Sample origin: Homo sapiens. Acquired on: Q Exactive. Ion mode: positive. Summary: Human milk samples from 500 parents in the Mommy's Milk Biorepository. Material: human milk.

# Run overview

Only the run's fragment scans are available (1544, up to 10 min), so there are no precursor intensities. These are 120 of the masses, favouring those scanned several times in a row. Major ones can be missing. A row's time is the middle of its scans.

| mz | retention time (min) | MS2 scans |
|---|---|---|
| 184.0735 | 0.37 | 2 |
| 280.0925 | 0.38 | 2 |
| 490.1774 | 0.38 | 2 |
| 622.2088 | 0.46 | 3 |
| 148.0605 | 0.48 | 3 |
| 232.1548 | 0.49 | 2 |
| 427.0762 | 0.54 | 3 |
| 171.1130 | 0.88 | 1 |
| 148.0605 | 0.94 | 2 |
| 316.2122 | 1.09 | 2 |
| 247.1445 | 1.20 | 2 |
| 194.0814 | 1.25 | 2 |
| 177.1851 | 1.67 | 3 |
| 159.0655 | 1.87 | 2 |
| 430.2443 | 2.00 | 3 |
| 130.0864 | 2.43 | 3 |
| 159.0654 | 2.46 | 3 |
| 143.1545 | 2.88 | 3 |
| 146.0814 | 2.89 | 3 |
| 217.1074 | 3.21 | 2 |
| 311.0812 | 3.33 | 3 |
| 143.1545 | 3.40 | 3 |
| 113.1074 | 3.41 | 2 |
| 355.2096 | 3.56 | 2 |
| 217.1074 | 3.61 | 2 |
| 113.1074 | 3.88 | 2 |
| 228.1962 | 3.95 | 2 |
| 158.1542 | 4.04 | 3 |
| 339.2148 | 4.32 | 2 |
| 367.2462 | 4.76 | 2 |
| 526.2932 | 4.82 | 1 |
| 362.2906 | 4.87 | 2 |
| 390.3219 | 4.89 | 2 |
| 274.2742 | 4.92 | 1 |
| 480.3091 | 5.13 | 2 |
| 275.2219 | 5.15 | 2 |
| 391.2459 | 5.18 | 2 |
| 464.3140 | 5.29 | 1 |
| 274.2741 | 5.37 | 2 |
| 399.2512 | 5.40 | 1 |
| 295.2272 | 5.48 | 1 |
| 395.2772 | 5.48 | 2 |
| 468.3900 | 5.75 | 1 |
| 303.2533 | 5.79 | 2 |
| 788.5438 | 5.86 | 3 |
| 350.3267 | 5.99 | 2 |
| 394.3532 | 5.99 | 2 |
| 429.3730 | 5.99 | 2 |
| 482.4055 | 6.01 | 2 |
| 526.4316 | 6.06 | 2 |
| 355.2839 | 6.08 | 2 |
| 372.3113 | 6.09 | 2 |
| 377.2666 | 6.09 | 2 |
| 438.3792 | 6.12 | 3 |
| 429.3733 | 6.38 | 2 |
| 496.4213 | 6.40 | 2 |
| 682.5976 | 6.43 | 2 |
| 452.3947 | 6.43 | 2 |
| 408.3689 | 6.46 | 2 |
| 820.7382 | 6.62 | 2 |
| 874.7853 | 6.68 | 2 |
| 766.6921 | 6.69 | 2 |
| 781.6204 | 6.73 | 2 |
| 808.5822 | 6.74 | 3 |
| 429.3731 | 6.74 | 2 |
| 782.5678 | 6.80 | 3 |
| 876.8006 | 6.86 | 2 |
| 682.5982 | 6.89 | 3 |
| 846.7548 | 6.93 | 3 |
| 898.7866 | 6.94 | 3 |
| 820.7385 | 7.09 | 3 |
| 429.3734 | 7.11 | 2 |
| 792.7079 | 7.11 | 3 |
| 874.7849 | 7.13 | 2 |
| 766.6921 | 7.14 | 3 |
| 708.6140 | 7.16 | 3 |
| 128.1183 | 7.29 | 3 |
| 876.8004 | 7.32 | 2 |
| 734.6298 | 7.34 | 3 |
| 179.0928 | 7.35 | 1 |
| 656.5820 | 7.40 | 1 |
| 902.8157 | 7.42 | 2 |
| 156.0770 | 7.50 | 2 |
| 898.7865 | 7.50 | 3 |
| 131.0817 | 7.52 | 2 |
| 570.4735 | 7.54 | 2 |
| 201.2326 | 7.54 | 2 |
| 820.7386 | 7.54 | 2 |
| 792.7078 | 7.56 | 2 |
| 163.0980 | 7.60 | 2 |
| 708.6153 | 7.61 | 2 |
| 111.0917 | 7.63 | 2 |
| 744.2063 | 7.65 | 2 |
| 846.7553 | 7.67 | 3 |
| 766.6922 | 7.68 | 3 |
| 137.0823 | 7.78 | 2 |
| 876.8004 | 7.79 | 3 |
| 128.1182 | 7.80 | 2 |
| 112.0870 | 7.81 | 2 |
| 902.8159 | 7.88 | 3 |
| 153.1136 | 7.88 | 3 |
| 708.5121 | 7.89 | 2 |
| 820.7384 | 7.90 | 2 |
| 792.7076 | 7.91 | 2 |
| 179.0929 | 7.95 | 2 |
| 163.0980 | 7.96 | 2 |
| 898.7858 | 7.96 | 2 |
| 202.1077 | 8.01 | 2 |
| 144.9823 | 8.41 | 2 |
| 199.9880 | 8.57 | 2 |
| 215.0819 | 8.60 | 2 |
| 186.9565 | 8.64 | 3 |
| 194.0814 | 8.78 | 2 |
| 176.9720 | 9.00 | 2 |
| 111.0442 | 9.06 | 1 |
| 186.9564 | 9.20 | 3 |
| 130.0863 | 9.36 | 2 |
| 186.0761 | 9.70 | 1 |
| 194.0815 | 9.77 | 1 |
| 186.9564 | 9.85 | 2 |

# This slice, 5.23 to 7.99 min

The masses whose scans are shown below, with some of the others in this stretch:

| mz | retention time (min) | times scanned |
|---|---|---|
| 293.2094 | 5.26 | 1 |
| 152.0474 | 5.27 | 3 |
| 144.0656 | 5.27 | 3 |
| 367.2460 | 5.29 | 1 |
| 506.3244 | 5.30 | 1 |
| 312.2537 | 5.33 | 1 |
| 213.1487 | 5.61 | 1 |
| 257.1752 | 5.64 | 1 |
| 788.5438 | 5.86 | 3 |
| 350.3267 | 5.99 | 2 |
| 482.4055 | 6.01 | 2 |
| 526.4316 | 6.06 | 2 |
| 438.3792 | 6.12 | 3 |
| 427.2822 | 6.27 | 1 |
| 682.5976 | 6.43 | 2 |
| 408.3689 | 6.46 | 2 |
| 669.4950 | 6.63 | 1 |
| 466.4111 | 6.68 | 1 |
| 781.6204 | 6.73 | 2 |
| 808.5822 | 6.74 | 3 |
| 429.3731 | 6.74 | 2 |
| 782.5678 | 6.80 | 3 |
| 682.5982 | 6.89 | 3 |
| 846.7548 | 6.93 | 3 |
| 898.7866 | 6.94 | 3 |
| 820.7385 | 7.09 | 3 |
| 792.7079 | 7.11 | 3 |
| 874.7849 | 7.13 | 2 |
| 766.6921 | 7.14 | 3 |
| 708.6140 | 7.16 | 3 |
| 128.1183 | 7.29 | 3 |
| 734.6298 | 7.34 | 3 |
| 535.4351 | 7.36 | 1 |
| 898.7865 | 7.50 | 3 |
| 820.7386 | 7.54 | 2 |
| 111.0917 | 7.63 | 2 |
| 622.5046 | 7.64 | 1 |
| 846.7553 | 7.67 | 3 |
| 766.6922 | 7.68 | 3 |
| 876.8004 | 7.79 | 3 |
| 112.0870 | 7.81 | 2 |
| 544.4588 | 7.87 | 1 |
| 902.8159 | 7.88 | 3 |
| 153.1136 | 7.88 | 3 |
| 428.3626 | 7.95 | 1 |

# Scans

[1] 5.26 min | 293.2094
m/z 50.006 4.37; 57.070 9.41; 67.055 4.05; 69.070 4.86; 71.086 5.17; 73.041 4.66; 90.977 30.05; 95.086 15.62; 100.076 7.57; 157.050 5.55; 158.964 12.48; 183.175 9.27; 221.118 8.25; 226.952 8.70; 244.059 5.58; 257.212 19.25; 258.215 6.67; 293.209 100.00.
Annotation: The ion is C16H30NaO3+. Another ion of the same compound would help confirm this.

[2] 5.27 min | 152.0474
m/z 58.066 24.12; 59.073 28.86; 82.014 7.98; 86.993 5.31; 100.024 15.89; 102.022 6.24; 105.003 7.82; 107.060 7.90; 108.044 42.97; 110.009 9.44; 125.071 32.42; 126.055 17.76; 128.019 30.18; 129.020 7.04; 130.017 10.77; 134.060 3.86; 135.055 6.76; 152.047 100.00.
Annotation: Tentative composition C6H11KNO+. Another ion of the same compound would help confirm this.

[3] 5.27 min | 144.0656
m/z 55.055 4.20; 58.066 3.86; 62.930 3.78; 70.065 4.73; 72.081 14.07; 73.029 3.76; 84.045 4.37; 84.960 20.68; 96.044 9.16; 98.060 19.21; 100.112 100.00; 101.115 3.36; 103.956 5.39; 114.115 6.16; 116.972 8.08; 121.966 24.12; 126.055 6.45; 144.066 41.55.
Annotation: The ion is C6H10NO3+. Another ion of the same compound would help confirm this. Much of the strong signal is not assigned to this ion.

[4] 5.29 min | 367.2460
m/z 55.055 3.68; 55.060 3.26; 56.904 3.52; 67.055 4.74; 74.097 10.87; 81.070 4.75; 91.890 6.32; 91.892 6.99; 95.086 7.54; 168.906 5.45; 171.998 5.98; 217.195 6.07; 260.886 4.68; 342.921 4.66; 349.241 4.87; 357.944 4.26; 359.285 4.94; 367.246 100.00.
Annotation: Tentative composition C19H36NaO5+. Another ion of the same compound would help confirm this.

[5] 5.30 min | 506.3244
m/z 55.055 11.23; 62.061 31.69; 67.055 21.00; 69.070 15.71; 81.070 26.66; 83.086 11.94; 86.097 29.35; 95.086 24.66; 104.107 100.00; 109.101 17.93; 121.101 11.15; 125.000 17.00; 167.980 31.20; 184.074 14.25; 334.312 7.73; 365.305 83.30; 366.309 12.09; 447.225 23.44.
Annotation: The ion is C25H49NO7P+. Likely class: Glycerophospholipids.
Annotated peaks:
365.305: C23H41O3+
184.074: C5H15NO4P+
125.000: C2H6O4P+
121.101: C9H13+
109.101: C8H13+
104.107: C5H14NO+
95.086: C7H11+
86.097: C5H12N+
83.086: C6H11+
81.070: C6H9+
69.070: C5H9+
67.055: C5H7+
62.061: C2H8NO+
55.055: C4H7+

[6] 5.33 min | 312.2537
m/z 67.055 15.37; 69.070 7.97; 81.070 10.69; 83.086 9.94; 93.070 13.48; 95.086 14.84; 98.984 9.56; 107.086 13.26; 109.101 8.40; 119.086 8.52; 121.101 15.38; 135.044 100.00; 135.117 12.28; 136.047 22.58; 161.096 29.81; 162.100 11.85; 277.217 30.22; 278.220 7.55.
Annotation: The ion is C18H34NO3+.
Annotated peaks:
277.217: C18H29O2+
161.096: C11H13O+
135.117: C10H15+
135.044: C8H7O2+
121.101: C9H13+
119.086: C9H11+
109.101: C8H13+
107.086: C8H11+
95.086: C7H11+
93.070: C7H9+
83.086: C6H11+
81.070: C6H9+
69.070: C5H9+
67.055: C5H7+

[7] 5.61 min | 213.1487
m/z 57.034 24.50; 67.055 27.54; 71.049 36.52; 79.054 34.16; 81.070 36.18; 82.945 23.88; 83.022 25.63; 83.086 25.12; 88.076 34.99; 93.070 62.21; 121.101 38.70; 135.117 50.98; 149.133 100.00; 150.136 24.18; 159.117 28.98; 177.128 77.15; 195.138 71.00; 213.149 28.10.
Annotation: The ion is C12H21O3+. May be an in-source fragment.
Annotated peaks:
213.149: precursor
195.138: C12H19O2+
177.128: C12H17O+
159.117: C12H15+
149.133: C11H17+
135.117: C10H15+
121.101: C9H13+
93.070: C7H9+
83.086: C6H11+
81.070: C6H9+
79.054: C6H7+
71.049: C4H7O+
67.055: C5H7+
57.034: C3H5O+

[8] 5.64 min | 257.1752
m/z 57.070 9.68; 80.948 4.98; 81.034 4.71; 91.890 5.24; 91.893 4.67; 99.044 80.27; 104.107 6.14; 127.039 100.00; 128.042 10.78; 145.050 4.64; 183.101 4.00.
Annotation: C14H25O4+; most likely C14H24O4 as [M+H]+. No structure assigned.
Annotated peaks:
145.050: C6H9O4+
127.039: C6H7O3+
99.044: C5H7O2+
81.034: C5H5O+
57.070: C4H9+

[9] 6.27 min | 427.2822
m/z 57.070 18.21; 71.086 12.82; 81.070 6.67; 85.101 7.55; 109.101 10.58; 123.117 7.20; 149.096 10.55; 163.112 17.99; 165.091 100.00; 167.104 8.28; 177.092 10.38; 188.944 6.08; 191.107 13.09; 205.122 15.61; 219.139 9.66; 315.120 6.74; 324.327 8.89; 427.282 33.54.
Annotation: C25H40NaO4+; most likely C25H40O4 as [M+Na]+. No structure assigned. Another ion of the same compound would help confirm this.
Annotated peaks:
427.282: precursor
219.139: C14H19O2+
205.122: C13H17O2+
191.107: C12H15O2+
177.092: C11H13O2+
167.104: C8H16NaO2+
165.091: C10H13O2+
163.112: C11H15O+
149.096: C10H13O+
123.117: C9H15+
109.101: C8H13+
85.101: C6H13+
81.070: C6H9+
71.086: C5H11+
57.070: C4H9+

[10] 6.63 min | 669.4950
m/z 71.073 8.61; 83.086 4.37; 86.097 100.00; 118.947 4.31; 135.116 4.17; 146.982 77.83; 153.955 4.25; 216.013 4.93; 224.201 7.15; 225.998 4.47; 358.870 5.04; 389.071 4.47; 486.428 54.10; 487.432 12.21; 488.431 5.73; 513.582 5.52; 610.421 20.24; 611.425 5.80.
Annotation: C35H71N2NaO6P+; most likely C35H71N2O6P as [M+Na]+. No structure assigned. Likely class: Sphingolipids.
Annotated peaks:
610.421: C32H62NNaO6P+
486.428: C30H57NNaO2+
224.201: C14H26NO+
146.982: C2H5NaO4P+
135.116: C10H15+
86.097: C5H12N+
83.086: C6H11+

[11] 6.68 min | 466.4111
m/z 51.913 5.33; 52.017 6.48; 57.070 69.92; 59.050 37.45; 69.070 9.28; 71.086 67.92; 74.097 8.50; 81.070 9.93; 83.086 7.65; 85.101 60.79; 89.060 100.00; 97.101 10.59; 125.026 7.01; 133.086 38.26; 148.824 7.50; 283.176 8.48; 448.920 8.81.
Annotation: C25H56NO6+; most likely C25H52O6 as [M+NH4]+. No structure assigned.
Annotated peaks:
97.101: C7H13+
85.101: C6H13+
83.086: C6H11+
81.070: C6H9+
71.086: C5H11+
69.070: C5H9+
59.050: C3H7O+
57.070: C4H9+
Candidates for C25H52O6 [M+NH4]+, with the chance of each:
CCCCCCCCCCCCCCCOCCOCCOCCOCCOCCO: 0.29
CC(C)CCCC(C)CCCC(C)CCOCCOCCOCCOCCOCCO: 0.03
not listed: 0.68

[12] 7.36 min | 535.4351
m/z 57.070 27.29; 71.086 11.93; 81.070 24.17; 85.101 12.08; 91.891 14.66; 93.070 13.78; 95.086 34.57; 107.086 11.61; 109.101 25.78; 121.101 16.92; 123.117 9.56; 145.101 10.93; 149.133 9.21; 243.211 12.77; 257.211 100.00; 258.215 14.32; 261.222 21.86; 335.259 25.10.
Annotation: Fragments with one fitting formula: 149.133 C11H17+, 145.101 C11H13+, 123.117 C9H15+, 121.101 C9H13+, 109.101 C8H13+, 107.086 C8H11+, 95.086 C7H11+, 93.070 C7H9+, 85.101 C6H13+, 81.070 C6H9+, 71.086 C5H11+, 57.070 C4H9+. Tentative formulas, best first: C33H59O5+, score 0.45.

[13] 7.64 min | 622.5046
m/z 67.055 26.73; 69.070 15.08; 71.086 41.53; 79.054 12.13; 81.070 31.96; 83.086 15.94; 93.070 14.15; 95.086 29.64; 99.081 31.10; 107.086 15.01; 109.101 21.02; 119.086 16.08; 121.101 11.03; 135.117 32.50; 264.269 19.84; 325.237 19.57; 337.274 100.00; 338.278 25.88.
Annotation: Tentative composition C37H68NO6+.
Annotated peaks:
337.274: C21H37O3+
325.237: C19H33O4+
264.269: C18H34N+
135.117: C10H15+
121.101: C9H13+
119.086: C9H11+
109.101: C8H13+
107.086: C8H11+
99.081: C6H11O+
95.086: C7H11+
93.070: C7H9+
83.086: C6H11+
81.070: C6H9+
79.054: C6H7+
71.086: C5H11+
69.070: C5H9+
67.055: C5H7+
Candidates for C37H64O6 [M+NH4]+, with the chance of each:
Chamuvarinin, CCCCCCC1CCCC(C2CCC(C3CCC(C(O)CCCCCCCCCCCCC4=CC(C)OC4=O)O3)O2)O1: 0.14
not listed: 0.86

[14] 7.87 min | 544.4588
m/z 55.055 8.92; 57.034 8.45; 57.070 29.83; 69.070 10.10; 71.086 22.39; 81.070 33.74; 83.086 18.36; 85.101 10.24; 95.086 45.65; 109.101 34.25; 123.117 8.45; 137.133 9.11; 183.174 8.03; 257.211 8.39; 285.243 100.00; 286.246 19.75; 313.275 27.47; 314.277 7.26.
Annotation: Tentative composition C31H62NO6+.
Annotated peaks:
313.275: C19H37O3+
285.243: C17H33O3+
257.211: C15H29O3+
183.174: C12H23O+
137.133: C10H17+
123.117: C9H15+
109.101: C8H13+
95.086: C7H11+
85.101: C6H13+
83.086: C6H11+
81.070: C6H9+
71.086: C5H11+
69.070: C5H9+
57.070: C4H9+
57.034: C3H5O+
55.055: C4H7+

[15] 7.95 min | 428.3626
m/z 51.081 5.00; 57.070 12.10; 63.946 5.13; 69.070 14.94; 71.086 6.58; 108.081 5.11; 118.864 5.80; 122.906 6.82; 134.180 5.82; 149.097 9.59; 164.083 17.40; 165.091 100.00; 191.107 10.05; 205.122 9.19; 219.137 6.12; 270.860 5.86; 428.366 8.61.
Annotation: Tentative composition C29H47O2+. What was isolated is the M+1 isotope of that ion.

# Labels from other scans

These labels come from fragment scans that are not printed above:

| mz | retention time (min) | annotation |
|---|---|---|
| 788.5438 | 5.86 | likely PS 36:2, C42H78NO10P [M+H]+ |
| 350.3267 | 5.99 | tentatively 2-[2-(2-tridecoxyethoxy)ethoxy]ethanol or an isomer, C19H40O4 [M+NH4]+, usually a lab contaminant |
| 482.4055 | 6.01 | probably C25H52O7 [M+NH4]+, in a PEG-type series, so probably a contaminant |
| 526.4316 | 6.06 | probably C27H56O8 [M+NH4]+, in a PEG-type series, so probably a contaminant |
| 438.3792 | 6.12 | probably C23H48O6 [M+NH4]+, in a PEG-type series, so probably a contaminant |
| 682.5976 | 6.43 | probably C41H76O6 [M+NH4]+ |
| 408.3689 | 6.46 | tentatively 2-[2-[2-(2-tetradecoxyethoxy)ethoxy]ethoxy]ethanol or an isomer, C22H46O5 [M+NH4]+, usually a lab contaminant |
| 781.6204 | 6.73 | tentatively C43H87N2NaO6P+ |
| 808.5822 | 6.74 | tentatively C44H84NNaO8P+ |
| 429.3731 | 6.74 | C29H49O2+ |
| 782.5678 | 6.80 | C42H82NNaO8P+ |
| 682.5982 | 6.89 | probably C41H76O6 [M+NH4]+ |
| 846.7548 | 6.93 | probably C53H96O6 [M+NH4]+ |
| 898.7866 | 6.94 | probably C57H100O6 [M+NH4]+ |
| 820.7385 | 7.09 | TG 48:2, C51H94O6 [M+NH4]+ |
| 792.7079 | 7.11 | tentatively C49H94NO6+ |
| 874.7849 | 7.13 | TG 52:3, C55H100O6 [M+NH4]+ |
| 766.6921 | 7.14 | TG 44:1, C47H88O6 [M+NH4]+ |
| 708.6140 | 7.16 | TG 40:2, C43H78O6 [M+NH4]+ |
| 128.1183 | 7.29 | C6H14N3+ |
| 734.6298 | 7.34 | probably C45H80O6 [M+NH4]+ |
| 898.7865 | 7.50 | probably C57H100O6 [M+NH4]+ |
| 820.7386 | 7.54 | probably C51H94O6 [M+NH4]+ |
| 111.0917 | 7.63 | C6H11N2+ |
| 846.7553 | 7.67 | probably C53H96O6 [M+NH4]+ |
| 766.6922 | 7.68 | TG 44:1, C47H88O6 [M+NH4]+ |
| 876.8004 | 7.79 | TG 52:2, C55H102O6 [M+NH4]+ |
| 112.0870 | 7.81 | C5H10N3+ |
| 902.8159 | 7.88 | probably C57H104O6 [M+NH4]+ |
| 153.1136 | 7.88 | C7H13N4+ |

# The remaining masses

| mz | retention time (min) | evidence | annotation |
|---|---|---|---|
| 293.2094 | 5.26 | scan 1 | probably C16H30NaO3+ |
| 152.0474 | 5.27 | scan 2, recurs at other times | tentatively C6H11KNO+ (perhaps background, or a peak's tail) |
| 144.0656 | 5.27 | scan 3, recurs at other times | probably C6H10NO3+ (the spectrum may be mixed) (perhaps background, or a peak's tail) |
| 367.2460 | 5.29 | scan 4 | tentatively C19H36NaO5+ |
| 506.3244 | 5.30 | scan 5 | C25H49NO7P+ |
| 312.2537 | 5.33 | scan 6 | C18H34NO3+ |
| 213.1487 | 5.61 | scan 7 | C12H21O3+ |
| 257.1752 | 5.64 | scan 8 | probably C14H24O4 [M+H]+ |
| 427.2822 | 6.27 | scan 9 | probably C25H40O4 [M+Na]+ |
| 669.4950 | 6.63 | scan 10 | probably C35H71N2O6P [M+Na]+ |
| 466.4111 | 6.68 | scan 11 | probably C25H52O6 [M+NH4]+ |
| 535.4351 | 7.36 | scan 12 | unknown |
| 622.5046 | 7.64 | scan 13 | tentatively C37H68NO6+ |
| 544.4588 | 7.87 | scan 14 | tentatively C31H62NO6+ |
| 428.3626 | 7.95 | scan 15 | perhaps an isotope peak of C29H47O2+ |